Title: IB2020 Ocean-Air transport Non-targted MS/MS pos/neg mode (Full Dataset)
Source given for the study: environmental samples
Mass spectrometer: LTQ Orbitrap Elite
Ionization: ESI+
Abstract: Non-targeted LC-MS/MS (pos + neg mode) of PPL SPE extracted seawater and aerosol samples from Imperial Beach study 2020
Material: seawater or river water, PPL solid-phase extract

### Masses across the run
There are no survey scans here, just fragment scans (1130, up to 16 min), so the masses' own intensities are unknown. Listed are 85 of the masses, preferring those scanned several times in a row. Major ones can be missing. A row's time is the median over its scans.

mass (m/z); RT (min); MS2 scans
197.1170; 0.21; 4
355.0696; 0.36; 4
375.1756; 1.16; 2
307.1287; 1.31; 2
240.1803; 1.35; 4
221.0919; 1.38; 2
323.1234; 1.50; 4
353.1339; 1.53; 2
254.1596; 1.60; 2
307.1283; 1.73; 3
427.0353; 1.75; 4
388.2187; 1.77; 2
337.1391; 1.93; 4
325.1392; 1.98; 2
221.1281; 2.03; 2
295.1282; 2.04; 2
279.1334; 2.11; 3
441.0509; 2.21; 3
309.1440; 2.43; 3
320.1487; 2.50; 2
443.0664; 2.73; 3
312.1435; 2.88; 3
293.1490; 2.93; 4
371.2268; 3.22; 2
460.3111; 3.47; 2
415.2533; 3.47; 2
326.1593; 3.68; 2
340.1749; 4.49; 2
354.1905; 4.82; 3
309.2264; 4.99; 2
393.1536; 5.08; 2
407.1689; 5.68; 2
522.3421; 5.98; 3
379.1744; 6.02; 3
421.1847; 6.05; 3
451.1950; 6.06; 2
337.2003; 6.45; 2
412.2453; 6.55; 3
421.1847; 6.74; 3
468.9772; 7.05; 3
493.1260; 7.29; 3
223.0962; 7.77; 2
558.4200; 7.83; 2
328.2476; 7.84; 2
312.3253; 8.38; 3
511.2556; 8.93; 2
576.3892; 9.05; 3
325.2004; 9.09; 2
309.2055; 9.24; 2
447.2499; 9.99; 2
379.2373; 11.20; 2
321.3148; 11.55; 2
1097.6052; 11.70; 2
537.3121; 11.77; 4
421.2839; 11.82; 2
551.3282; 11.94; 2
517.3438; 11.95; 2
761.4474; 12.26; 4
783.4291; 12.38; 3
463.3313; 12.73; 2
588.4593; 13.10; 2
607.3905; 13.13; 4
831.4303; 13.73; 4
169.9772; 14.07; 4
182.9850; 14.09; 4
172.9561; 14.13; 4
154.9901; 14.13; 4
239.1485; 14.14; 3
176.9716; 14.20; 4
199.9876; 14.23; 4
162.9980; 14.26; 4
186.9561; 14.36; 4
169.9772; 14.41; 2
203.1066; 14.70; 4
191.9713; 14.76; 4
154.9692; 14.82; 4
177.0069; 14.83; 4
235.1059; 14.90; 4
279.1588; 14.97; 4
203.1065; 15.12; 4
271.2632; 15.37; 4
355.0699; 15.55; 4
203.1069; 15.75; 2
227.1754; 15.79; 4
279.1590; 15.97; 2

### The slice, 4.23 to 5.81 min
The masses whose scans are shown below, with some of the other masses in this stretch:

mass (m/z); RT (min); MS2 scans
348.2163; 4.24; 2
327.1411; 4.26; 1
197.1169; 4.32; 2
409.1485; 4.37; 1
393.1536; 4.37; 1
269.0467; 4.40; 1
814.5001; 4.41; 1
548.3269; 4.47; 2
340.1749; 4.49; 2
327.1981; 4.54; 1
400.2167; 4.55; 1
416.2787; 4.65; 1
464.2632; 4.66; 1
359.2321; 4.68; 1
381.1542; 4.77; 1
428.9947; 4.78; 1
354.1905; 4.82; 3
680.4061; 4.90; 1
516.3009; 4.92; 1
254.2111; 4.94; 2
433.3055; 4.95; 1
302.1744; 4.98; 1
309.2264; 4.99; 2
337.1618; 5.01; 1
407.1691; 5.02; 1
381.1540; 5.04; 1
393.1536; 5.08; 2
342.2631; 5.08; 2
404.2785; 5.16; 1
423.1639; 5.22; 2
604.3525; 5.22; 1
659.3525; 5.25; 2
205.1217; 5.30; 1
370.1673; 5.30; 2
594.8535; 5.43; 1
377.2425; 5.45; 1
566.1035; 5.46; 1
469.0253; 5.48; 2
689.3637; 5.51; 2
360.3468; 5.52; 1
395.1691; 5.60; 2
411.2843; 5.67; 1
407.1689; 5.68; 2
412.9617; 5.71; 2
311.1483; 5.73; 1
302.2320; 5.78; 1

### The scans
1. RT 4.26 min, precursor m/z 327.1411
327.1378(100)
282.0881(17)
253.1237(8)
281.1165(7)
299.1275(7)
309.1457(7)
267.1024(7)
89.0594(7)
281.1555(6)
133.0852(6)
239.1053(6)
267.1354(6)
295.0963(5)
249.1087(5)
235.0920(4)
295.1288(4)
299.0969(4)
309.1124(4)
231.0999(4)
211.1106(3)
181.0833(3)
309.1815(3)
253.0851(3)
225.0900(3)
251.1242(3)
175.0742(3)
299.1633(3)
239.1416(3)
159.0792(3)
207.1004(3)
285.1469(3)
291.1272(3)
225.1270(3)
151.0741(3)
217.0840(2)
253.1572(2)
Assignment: Probably not a sample metabolite as such: iron adduct ion, FeC16H30NCl+. (p = 0.56)

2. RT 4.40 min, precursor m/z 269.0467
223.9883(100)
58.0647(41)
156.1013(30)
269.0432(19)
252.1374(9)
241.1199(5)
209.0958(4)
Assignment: Neutral losses: C2H7N to 223.9883. By mass alone: 58.0647 C3H8N+.

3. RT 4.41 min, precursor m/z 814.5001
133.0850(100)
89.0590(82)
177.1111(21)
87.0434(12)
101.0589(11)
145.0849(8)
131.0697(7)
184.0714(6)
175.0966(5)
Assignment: Likely formula C35H72O19 ([M+NH4]+, ion C35H76NO19+). (p = 0.89).
Chance of each structure for C35H72O19 [M+NH4]+:
- OCCOCCOCCOCCOCCOCCOCCOCCOCCOCCOCCOCCOCCOCCOCCOCCOCC(O)CO (in silico): 0.08
- OCCOCCOCCOCCOCC(COCCOCCOCCO)(COCCOCCOCCOCCO)COCCOCCOCCOCCO: 0.05
- something else: 0.87
Annotated peaks:
- m/z 87.0434 C4H7O2+
- m/z 89.0590 C4H9O2+
- m/z 101.0589 C5H9O2+
- m/z 131.0697 C6H11O3+
- m/z 133.0850 C6H13O3+
- m/z 145.0849 C7H13O3+
- m/z 177.1111 C8H17O4+

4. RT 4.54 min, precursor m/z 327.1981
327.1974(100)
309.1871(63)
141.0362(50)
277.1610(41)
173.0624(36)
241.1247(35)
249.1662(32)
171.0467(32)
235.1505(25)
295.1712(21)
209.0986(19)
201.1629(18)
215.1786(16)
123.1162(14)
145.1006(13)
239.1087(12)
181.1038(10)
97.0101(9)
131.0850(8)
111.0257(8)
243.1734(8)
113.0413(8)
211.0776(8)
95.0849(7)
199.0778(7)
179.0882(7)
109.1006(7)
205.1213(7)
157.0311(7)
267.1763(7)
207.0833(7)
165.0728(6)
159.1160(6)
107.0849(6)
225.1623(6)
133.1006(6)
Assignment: Composition C18H31O3S+; not identified further. (p = 0.97).
Annotated peaks:
- m/z 95.0849 C7H11+
- m/z 97.0101 C5H5S+
- m/z 107.0849 C8H11+
- m/z 109.1006 C8H13+
- m/z 111.0257 C6H7S+
- m/z 113.0413 C6H9S+
- m/z 123.1162 C9H15+
- m/z 131.0850 C10H11+
- m/z 133.1006 C10H13+
- m/z 141.0362 C7H9OS+
- m/z 145.1006 C11H13+
- m/z 157.0311 C7H9O2S+
- m/z 159.1160 C12H15+
- m/z 165.0728 C10H13S+
- m/z 171.0467 C8H11O2S+
- m/z 173.0624 C8H13O2S+
- m/z 179.0882 C11H15S+
- m/z 181.1038 C11H17S+
- m/z 199.0778 C10H15O2S+
- m/z 201.1629 C15H21+
- m/z 205.1213 C13H17O2+
- m/z 209.0986 C12H17OS+
- m/z 211.0776 C11H15O2S+
- m/z 215.1786 C16H23+
- m/z 225.1623 C17H21+
- m/z 235.1505 C15H23S+
- m/z 239.1087 C13H19O2S+
- m/z 241.1247 C13H21O2S+
- m/z 243.1734 C17H23O+
- m/z 249.1662 C16H25S+
- m/z 267.1763 C16H27OS+
- m/z 277.1610 C17H25OS+
- m/z 295.1712 C17H27O2S+
- m/z 309.1871 C18H29O2S+
- m/z 327.1974 C18H31O3S+ precursor

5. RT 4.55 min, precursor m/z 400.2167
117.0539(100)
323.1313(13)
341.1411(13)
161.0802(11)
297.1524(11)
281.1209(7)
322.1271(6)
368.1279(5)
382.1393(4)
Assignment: Likely formula C16H30O10 ([M+NH4]+, ion C16H34NO10+). (p = 0.82). Likely class: Carboxylic acids and derivatives.
Chance of each structure for C16H30O10 [M+NH4]+:
- COC(=O)COCCOCCOCCOCCOCCOCC(=O)OC: 0.48
- O=C(O)CCOCCOCCOCCOCCOCCOCCC(=O)O: 0.19
- something else: 0.33
Annotated peaks:
- m/z 117.0539 C5H9O3+
- m/z 161.0802 C7H13O4+
- m/z 281.1209 C11H21O8+
- m/z 297.1524 C12H25O8+
- m/z 323.1313 C13H23O9+
- m/z 341.1411 C13H25O10+

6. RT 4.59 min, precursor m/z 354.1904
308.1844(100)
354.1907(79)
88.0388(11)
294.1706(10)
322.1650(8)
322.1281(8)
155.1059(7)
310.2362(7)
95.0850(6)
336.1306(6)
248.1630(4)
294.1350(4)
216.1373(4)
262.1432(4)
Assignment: Likely formula C18H27NO6 ([M+H]+, ion C18H28NO6+). (p = 0.94). Likely class: Carboxylic acids and derivatives.
Annotated peaks:
- m/z 88.0388 C3H6NO2+
- m/z 95.0850 C7H11+
- m/z 155.1059 C9H15O2+
- m/z 216.1373 C14H18NO+
- m/z 248.1630 C15H22NO2+
- m/z 262.1432 C15H20NO3+
- m/z 308.1844 C17H26NO4+
- m/z 354.1907 C18H28NO6+ precursor

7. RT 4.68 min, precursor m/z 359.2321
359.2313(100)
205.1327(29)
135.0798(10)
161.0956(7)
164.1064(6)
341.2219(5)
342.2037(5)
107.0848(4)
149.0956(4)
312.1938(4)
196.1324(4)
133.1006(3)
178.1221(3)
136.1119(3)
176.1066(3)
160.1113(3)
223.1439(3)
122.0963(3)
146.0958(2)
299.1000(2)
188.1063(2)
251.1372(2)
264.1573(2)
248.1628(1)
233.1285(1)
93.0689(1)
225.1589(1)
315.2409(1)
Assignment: Composition C21H31N2O3+; not identified further. (p = 0.93).
Annotated peaks:
- m/z 93.0689 C7H9+
- m/z 107.0848 C8H11+
- m/z 122.0963 C8H12N+
- m/z 133.1006 C10H13+
- m/z 135.0798 C9H11O+
- m/z 136.1119 C9H14N+
- m/z 146.0958 C10H12N+
- m/z 149.0956 C10H13O+
- m/z 160.1113 C11H14N+
- m/z 161.0956 C11H13O+
- m/z 164.1064 C10H14NO+
- m/z 176.1066 C11H14NO+
- m/z 178.1221 C11H16NO+
- m/z 188.1063 C12H14NO+
- m/z 196.1324 C11H18NO2+
- m/z 205.1327 C12H17N2O+
- m/z 223.1439 C12H19N2O2+
- m/z 225.1589 C12H21N2O2+
- m/z 248.1628 C15H22NO2+
- m/z 251.1372 C13H19N2O3+
- m/z 264.1573 C15H22NO3+
- m/z 312.1938 C20H26NO2+
- m/z 315.2409 C20H31N2O+
- m/z 342.2037 C21H28NO3+
- m/z 359.2313 C21H31N2O3+ precursor

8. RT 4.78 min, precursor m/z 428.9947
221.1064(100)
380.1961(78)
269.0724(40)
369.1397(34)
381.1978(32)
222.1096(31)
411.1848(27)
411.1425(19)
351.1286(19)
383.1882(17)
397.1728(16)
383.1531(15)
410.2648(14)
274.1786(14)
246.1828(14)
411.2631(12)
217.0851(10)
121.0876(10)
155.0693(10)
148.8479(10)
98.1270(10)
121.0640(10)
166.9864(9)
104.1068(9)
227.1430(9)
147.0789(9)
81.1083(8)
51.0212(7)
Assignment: By mass alone: 155.0693 C8H11O3+, 121.0640 C8H9O+, 104.1068 C5H14NO+.

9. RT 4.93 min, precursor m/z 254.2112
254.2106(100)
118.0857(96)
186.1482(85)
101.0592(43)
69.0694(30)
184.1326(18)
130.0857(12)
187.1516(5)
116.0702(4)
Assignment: Composition C15H28NO2+; not identified further. (p = 1.00).
Annotated peaks:
- m/z 69.0694 C5H9+
- m/z 101.0592 C5H9O2+
- m/z 116.0702 C5H10NO2+
- m/z 118.0857 C5H12NO2+
- m/z 130.0857 C6H12NO2+
- m/z 184.1326 C10H18NO2+
- m/z 186.1482 C10H20NO2+
- m/z 254.2106 C15H28NO2+ precursor

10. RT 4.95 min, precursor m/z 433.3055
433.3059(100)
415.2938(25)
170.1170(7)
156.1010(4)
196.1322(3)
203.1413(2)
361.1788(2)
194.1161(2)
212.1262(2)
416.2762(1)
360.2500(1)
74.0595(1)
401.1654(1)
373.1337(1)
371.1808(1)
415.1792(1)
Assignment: Composition C25H41N2O4+; not identified further. (p = 1.00).
Annotated peaks:
- m/z 74.0595 C3H8NO+
- m/z 156.1010 C8H14NO2+
- m/z 170.1170 C9H16NO2+
- m/z 194.1161 C11H16NO2+
- m/z 196.1322 C11H18NO2+
- m/z 203.1413 C14H19O+
- m/z 212.1262 C11H18NO3+
- m/z 360.2500 C22H34NO3+
- m/z 415.2938 C25H39N2O3+
- m/z 416.2762 C25H38NO4+
- m/z 433.3059 C25H41N2O4+ precursor

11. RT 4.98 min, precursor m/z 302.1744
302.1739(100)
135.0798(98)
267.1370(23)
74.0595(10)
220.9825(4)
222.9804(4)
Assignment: Composition C18H24NO3+; not identified further. (p = 1.00).
Annotated peaks:
- m/z 74.0595 C3H8NO+
- m/z 135.0798 C9H11O+
- m/z 267.1370 C18H19O2+
- m/z 302.1739 C18H24NO3+ precursor

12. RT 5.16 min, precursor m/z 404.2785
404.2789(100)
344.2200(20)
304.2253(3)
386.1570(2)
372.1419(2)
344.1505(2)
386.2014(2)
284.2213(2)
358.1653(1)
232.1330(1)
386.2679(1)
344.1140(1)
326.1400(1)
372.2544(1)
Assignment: Ion formula probably C24H38NO4+. (p = 0.84).
Annotated peaks:
- m/z 284.2213 C16H30NO3+
- m/z 304.2253 C19H30NO2+
- m/z 344.2200 C21H30NO3+
- m/z 386.2679 C24H36NO3+
- m/z 404.2789 C24H38NO4+ precursor

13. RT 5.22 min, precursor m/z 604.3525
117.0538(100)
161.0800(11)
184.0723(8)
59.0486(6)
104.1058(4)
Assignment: Likely formula C26H50O14 ([M+NH4]+, ion C26H54NO14+). (p = 0.96). Likely class: Carboxylic acids and derivatives.
Chance of each structure for C26H50O14 [M+NH4]+:
- CCOC(=O)CCOCCOCCOCCOCCOCCOCCOCCOCCOCCOCC(=O)OC: 0.46
- COC(=O)CCOCCOCCOCCOCCOCCOCCOCCOCCOCCOCCC(=O)OC: 0.14
- something else: 0.40
Annotated peaks:
- m/z 59.0486 C3H7O+
- m/z 117.0538 C5H9O3+
- m/z 161.0800 C7H13O4+

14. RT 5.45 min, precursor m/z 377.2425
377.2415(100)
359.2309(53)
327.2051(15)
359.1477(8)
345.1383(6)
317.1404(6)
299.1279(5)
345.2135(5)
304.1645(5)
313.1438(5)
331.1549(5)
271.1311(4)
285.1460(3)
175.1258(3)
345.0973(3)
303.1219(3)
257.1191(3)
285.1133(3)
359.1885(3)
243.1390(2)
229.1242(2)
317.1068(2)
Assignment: Ion formula probably C21H33N2O4+. (p = 0.59).
Annotated peaks:
- m/z 285.1460 C18H21O3+
- m/z 327.2051 C20H27N2O2+
- m/z 359.2309 C21H31N2O3+
- m/z 377.2415 C21H33N2O4+ precursor

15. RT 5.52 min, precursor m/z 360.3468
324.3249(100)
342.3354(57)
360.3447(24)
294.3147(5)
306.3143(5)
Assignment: Likely formula C21H45NO3 ([M+H]+, ion C21H46NO3+). (p = 0.98).
Annotated peaks:
- m/z 294.3147 C20H40N+
- m/z 306.3143 C21H40N+
- m/z 324.3249 C21H42NO+
- m/z 342.3354 C21H44NO2+
- m/z 360.3447 C21H46NO3+ precursor

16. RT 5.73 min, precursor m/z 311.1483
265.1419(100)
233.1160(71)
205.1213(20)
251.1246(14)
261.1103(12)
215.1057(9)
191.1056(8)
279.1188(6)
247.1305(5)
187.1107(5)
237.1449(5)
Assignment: Likely formula C16H22O6 ([M+H]+, ion C16H23O6+). (p = 0.95).
Annotated peaks:
- m/z 187.1107 C13H15O+
- m/z 191.1056 C12H15O2+
- m/z 205.1213 C13H17O2+
- m/z 215.1057 C14H15O2+
- m/z 233.1160 C14H17O3+
- m/z 247.1305 C15H19O3+
- m/z 261.1103 C15H17O4+
- m/z 265.1419 C15H21O4+

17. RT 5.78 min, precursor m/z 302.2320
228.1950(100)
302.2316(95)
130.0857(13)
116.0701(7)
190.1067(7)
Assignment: Composition C16H32NO4+; not identified further. (p = 1.00).
Annotated peaks:
- m/z 116.0701 C5H10NO2+
- m/z 130.0857 C6H12NO2+
- m/z 190.1067 C8H16NO4+
- m/z 228.1950 C13H26NO2+
- m/z 302.2316 C16H32NO4+ precursor

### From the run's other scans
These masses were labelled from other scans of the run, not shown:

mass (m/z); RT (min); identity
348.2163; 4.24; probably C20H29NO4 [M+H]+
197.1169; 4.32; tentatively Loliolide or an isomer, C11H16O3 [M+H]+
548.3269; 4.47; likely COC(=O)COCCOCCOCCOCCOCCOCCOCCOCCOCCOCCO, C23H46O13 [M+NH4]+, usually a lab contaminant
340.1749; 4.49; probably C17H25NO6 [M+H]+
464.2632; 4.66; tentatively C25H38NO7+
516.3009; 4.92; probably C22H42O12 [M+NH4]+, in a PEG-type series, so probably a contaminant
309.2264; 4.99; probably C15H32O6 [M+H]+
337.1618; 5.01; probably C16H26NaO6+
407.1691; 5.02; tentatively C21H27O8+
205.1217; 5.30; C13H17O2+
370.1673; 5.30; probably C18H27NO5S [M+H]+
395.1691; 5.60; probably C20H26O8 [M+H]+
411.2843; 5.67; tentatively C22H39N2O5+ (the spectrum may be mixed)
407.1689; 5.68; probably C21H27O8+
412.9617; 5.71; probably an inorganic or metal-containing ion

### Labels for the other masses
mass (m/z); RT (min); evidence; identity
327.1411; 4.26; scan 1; probably an iron adduct ion
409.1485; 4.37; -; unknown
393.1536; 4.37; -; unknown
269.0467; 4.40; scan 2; unknown
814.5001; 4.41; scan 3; probably C35H72O19 [M+NH4]+
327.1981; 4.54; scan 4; C18H31O3S+
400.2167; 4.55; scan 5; probably C16H30O10 [M+NH4]+
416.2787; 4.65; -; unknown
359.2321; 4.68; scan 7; C21H31N2O3+
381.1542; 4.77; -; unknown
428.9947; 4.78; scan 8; unknown
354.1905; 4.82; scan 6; probably C18H27NO6 [M+H]+
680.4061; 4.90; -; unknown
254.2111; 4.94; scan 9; C15H28NO2+
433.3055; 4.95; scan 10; C25H41N2O4+
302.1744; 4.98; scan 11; C18H24NO3+
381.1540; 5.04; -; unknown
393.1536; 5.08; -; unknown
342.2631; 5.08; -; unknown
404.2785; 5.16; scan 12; tentatively C24H38NO4+
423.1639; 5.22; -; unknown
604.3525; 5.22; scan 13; probably C26H50O14 [M+NH4]+
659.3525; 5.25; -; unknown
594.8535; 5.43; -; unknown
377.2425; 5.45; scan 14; tentatively C21H33N2O4+
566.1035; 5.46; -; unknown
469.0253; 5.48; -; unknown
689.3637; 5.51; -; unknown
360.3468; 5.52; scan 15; probably C21H45NO3 [M+H]+
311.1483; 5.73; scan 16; probably C16H22O6 [M+H]+
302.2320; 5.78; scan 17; C16H32NO4+